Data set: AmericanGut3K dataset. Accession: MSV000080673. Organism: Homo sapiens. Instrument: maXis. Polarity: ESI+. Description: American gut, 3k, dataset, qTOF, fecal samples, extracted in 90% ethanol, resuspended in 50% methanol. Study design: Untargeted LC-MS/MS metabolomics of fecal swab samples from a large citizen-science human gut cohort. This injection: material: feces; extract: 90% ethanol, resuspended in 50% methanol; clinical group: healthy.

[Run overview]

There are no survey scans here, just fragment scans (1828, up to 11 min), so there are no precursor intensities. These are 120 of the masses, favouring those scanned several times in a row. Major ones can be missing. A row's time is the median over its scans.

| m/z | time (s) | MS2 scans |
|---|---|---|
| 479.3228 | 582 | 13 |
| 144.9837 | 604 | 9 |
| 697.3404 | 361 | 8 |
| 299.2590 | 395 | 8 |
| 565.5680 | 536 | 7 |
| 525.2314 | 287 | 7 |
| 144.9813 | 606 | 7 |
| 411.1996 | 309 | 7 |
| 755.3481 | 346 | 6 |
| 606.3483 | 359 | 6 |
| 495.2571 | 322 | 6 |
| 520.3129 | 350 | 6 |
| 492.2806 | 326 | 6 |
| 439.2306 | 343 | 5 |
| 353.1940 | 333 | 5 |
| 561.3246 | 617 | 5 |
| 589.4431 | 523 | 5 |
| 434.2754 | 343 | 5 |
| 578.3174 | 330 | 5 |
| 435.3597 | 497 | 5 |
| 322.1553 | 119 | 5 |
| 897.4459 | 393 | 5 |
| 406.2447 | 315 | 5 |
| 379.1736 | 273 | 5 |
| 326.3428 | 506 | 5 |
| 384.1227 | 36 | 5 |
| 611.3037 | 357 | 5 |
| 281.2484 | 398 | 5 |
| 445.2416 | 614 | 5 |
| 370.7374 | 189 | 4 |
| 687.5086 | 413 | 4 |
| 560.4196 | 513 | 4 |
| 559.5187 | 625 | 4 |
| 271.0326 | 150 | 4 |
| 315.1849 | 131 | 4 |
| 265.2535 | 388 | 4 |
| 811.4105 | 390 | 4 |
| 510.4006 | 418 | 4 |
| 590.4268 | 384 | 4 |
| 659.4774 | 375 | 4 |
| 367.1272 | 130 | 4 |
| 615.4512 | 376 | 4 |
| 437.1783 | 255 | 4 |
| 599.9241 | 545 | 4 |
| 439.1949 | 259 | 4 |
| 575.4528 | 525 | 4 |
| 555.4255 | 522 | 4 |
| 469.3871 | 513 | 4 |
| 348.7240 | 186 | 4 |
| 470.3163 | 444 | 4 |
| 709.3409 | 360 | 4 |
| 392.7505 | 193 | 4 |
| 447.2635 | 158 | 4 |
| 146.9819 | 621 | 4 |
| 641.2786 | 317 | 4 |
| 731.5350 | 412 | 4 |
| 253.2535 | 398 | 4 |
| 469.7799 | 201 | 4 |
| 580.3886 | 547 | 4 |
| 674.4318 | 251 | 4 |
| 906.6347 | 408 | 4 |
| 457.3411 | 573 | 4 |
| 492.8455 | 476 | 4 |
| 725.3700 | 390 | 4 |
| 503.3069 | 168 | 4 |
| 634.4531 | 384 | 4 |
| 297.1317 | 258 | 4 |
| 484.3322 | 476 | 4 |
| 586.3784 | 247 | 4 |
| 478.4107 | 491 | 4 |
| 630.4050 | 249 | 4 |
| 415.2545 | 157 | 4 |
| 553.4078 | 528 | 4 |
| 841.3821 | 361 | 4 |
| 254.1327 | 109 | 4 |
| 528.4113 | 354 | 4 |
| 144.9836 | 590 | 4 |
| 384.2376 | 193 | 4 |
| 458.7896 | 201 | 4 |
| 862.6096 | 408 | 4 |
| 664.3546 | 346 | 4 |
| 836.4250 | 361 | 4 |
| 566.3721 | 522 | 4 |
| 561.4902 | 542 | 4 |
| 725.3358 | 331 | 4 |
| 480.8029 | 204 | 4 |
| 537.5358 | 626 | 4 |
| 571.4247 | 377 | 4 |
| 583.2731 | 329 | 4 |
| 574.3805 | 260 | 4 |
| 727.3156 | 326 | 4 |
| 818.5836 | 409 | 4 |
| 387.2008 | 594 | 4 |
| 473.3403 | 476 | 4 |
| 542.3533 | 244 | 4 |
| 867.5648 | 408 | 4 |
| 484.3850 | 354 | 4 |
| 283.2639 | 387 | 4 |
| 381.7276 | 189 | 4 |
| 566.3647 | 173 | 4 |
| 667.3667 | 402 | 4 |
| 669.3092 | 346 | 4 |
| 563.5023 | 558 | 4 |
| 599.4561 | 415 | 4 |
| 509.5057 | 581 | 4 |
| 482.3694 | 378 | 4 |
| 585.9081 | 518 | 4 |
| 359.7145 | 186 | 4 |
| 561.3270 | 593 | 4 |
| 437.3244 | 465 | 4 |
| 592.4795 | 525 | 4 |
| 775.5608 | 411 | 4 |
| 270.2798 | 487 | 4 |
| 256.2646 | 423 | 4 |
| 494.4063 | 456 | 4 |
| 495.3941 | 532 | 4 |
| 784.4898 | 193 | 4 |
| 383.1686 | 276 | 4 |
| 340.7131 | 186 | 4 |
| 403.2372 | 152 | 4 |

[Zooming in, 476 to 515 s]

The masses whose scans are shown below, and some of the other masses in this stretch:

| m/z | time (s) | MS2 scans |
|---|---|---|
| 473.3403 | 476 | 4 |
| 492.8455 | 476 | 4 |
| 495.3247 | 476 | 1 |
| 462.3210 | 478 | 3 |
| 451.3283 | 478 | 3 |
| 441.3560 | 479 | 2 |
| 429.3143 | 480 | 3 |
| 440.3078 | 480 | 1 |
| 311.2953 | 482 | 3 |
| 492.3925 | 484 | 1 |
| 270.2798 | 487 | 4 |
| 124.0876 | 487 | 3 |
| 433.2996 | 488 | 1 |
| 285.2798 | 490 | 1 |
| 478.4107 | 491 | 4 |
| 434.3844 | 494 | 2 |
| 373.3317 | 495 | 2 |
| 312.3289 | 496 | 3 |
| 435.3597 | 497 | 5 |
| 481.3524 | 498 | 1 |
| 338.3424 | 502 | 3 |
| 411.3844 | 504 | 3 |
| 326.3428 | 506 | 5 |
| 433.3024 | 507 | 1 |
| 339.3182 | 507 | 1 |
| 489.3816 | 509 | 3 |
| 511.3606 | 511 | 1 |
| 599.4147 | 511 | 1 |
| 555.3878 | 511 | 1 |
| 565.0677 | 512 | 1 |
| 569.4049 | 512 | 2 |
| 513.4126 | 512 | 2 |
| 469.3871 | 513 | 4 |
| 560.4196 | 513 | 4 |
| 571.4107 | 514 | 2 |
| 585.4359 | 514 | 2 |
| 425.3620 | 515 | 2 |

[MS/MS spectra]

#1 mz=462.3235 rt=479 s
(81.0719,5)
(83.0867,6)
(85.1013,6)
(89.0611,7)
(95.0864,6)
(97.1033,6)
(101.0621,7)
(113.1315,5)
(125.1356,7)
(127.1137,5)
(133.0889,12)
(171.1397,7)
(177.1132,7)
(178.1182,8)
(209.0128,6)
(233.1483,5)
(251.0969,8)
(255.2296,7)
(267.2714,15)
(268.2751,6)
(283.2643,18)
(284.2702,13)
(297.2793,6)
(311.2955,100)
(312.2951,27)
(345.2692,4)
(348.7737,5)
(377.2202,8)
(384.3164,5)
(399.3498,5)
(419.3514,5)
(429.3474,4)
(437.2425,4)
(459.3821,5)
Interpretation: Best ion formula, uncertain: C27H44NO5+. This scan alone may not settle the call. (p = 0.80).
Fragment ions: 311.2955 = C20H39O2+ | 297.2793 = C19H37O2+ | 283.2643 = C18H35O2+ | 113.1315 = C8H17+ | 85.1013 = C6H13+
Chance of each structure for C27H40O5 [M+NH4]+: CC1COC2(OC3CC4C5CCC6CC(O)CCC6(C)C5CC(=O)C4(C)C3C2C)C(=O)C1 (0.06) | Kammogenin, CC1CCC2(OC1)OC1CC3C4CC=C5CC(O)C(O)CC5(C)C4CC(=O)C3(C)C1C2C (0.05) | CC1CCC2(OC1)OC1CC3C4CCC5CC(O)CCC5(C)C4C(=O)C(=O)C3(C)C1C2C (0.04) | Nummularogenin, CC1CCC2(OC1)OC1CC3C4CCC5CC(O)C(=O)CC5(C)C4CC(=O)C3(C)C1C2C (0.03) | other (0.82)

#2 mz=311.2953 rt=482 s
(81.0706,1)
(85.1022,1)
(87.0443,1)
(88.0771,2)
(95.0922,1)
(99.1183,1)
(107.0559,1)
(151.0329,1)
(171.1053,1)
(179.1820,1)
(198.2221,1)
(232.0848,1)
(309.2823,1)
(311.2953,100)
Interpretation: Ion formula C20H39O2+; adduct and structure open. This scan alone may not settle the call.

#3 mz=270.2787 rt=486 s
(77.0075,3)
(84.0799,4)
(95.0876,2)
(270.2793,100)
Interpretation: Likely formula C17H35NO ([M+H]+, ion C17H36NO+).

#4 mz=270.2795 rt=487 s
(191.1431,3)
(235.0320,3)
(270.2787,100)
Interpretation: Best ion formula, uncertain: C17H36NO+. This scan alone may not settle the call.

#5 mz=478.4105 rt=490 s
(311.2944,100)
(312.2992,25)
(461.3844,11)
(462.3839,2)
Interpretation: Ion formula C26H56NO6+; adduct and structure open. Much of the strong signal is not assigned to this ion.

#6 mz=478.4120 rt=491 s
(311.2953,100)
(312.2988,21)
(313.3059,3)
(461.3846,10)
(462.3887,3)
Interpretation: Ion formula C26H56NO6+; adduct and structure open. Much of the strong signal is not assigned to this ion.

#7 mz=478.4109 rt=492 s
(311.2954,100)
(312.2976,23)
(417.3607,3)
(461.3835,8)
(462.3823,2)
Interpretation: Ion formula C26H56NO6+; adduct and structure open. Much of the strong signal is not assigned to this ion.

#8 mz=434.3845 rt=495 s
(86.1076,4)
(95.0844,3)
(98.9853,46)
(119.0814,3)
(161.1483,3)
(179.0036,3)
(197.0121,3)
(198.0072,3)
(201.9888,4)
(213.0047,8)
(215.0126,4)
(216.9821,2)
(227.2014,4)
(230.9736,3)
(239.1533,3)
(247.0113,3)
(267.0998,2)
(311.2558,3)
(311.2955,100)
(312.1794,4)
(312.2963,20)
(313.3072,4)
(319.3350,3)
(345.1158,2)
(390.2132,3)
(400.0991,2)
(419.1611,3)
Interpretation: Ion formula C24H52NO5+; adduct and structure open. Much of the strong signal is not assigned to this ion.

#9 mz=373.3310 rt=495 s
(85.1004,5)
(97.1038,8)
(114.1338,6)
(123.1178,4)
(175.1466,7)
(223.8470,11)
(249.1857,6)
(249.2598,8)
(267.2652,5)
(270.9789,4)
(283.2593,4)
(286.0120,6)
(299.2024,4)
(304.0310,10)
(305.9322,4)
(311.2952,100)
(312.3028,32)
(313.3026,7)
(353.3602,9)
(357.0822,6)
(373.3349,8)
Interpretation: Ion formula C22H45O4+; adduct and structure open. This scan alone may not settle the call. (p = 0.93).
Fragment ions: 311.2952 = C20H39O2+ (C2H6O2 lost) | 85.1004 = C6H13+
Chance of each structure for C22H44O4 [M+H]+: 2-(2-hydroxyethoxy)ethyl octadecanoate, CCCCCCCCCCCCCCCCCC(=O)OCCOCCO (0.35) | 2-(2-hydroxyethoxy)ethyl 16-methylheptadecanoate, CC(C)CCCCCCCCCCCCCCC(=O)OCCOCCO (0.17) | 2-(2-hydroxyethoxy)ethyl 2-octyldecanoate, CCCCCCCCC(CCCCCCCC)C(=O)OCCOCCO (0.05) | other (0.43)

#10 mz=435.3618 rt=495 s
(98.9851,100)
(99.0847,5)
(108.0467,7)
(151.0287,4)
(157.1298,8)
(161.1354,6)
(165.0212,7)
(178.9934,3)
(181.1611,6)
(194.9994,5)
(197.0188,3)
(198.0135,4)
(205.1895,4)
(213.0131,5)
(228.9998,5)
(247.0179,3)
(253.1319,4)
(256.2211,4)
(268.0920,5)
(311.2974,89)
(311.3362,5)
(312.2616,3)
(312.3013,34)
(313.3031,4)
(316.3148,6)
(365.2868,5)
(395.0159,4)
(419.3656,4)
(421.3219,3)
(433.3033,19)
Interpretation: Best ion formula, uncertain: C24H52O4P+. This scan alone may not settle the call.

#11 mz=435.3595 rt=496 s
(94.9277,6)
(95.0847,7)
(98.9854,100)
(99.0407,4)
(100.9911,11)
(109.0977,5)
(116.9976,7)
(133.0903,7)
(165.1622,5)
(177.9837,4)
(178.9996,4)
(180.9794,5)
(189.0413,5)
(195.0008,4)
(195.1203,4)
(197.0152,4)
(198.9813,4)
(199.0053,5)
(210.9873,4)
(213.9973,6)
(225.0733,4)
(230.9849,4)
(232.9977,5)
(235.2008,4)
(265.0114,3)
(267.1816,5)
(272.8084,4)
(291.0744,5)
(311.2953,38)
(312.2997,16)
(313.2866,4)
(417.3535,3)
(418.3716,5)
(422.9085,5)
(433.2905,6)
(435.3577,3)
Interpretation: Best ion formula, uncertain: C24H52O4P+. This scan alone may not settle the call.

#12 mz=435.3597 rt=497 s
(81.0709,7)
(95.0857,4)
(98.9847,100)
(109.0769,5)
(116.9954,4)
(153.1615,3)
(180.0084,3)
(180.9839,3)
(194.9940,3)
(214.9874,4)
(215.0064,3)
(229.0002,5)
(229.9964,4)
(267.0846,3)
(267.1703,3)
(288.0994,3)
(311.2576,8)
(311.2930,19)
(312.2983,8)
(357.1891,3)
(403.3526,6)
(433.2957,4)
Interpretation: Best ion formula, uncertain: C24H52O4P+. (p = 0.61).
Fragment ions: 98.9847 = H4O4P+ | 95.0857 = C7H11+
Chance of each structure for C24H51O4P [M+H]+: didodecyl hydrogen phosphate, CCCCCCCCCCCCOP(=O)(O)OCCCCCCCCCCCC (0.49) | other (0.51)

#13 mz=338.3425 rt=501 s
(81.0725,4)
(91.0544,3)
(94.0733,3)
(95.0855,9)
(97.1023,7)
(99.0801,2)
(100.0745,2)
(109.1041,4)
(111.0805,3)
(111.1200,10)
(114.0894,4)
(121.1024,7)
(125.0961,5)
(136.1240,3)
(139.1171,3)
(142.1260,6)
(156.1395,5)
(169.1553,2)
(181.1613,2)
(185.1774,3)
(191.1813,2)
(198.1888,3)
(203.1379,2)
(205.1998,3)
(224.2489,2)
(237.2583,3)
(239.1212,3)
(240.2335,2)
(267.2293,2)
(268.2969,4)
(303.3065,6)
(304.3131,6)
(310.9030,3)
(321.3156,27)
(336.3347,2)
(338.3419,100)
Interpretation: Ion formula C22H44NO+; adduct and structure open. This scan alone may not settle the call.

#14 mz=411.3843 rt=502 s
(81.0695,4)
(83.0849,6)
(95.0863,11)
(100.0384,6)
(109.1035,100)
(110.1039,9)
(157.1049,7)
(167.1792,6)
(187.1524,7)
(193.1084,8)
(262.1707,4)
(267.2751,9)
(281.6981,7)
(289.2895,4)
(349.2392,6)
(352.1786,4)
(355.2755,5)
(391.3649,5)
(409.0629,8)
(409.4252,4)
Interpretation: Ion formula C26H51O3+; adduct and structure open. This scan alone may not settle the call. Much of the strong signal is not assigned to this ion.

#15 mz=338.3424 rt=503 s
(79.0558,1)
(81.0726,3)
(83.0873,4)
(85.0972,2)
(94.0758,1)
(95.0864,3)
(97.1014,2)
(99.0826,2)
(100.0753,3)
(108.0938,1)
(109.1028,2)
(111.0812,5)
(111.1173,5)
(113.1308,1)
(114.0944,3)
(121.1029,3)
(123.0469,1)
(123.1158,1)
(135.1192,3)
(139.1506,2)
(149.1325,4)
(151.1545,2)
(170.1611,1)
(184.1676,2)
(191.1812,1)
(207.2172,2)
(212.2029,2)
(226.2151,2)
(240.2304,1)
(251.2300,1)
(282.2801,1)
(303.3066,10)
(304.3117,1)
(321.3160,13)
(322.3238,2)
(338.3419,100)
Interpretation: Probably FA 22:1 amide, C22H43NO, as [M+H]+.

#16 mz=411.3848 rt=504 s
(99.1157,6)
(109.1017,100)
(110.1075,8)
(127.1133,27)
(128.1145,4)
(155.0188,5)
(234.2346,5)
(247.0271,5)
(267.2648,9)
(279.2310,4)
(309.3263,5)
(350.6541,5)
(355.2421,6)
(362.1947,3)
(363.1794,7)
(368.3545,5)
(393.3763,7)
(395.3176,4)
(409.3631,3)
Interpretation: Ion formula C26H51O3+; adduct and structure open. This scan alone may not settle the call. (p = 0.96).
Fragment ions: 109.1017 = C8H13+ | 99.1157 = C7H15+

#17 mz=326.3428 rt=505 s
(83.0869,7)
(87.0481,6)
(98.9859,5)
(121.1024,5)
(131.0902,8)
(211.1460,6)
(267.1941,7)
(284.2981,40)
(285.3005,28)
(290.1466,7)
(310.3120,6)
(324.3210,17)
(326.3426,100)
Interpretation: Ion formula C21H44NO+; adduct and structure open. This scan alone may not settle the call.

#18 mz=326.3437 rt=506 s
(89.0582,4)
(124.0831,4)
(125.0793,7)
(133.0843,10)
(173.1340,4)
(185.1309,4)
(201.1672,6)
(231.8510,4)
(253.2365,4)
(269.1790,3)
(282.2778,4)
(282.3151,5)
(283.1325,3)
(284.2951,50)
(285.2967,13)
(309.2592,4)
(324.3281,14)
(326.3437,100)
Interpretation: Mass differences fit C3H6 to 284.2951. Formula candidates: C21H44NO+ 0.13.

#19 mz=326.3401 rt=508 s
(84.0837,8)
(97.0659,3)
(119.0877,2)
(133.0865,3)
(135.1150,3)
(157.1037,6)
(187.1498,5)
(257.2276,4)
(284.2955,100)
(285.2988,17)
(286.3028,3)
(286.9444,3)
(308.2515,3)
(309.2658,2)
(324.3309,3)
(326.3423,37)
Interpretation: Ion formula C21H44NO+; adduct and structure open. This scan alone may not settle the call. (p = 0.90).
Fragment ions: 326.3423 = C21H44NO+ precursor | 284.2955 = C18H38NO+ (C3H6 lost)
Chance of each structure for C21H43NO [M+H]+: N-propan-2-yloctadecanamide, CCCCCCCCCCCCCCCCCC(=O)NC(C)C (0.10) | 16-methyl-N-propan-2-ylheptadecanamide, CC(C)CCCCCCCCCCCCCCC(=O)NC(C)C (0.05) | other (0.85)

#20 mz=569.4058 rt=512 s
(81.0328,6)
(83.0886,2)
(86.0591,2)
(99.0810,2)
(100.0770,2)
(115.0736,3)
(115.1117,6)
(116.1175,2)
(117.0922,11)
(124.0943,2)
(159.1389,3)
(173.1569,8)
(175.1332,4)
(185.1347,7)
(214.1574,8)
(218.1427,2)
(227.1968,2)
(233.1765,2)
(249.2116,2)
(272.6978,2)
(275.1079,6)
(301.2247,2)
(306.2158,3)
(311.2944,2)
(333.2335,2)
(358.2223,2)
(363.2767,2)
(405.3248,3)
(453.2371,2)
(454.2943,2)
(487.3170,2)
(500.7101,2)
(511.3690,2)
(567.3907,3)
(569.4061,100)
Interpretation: By mass alone: 99.0810 C6H11O+, 86.0591 C4H8NO+.

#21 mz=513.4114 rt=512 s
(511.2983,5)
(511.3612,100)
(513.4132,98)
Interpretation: Best ion formula, uncertain: C28H58NaO6+. This ion alone may not settle the call.

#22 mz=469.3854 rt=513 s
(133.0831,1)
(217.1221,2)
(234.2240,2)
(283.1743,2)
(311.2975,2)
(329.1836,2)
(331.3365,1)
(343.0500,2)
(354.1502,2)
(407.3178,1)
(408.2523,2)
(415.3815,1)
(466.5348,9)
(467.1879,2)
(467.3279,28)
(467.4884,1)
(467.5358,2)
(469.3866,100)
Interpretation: Best ion formula, uncertain: C26H54NaO5+. This ion alone may not settle the call.

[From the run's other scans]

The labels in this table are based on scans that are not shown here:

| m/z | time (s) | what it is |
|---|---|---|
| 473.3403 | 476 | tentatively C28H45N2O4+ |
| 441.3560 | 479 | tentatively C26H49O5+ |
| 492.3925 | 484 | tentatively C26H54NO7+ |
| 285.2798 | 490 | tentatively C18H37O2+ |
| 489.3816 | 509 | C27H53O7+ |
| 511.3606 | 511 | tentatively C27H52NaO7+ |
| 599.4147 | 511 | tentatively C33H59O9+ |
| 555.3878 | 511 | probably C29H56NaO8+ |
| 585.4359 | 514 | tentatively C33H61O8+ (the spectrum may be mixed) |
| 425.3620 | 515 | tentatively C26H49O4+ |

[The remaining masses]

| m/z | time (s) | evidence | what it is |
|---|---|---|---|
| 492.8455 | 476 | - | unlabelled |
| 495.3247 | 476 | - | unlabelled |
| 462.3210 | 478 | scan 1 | tentatively C27H44NO5+ |
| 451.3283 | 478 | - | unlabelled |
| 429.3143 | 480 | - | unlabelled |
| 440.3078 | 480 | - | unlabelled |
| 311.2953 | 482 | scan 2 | probably C20H39O2+ |
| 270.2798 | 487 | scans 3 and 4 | probably C17H35NO [M+H]+ |
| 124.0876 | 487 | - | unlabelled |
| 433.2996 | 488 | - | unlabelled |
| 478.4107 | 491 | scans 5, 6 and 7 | probably C26H56NO6+ (the spectrum may be mixed) |
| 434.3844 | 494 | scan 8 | probably C24H52NO5+ (the spectrum may be mixed) |
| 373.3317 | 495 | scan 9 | probably C22H45O4+ |
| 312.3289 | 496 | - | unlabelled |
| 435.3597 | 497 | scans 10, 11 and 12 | tentatively C24H52O4P+ |
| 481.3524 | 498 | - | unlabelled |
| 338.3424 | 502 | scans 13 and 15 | likely FA 22:1 amide, C22H43NO [M+H]+, usually a lab contaminant |
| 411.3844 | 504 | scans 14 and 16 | probably C26H51O3+ (the spectrum may be mixed) |
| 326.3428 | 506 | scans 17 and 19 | probably C21H44NO+ |
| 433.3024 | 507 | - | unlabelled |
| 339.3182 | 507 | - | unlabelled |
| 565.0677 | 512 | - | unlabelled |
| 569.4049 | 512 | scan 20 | unlabelled |
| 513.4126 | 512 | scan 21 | tentatively C28H58NaO6+ |
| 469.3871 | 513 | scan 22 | tentatively C26H54NaO5+ |
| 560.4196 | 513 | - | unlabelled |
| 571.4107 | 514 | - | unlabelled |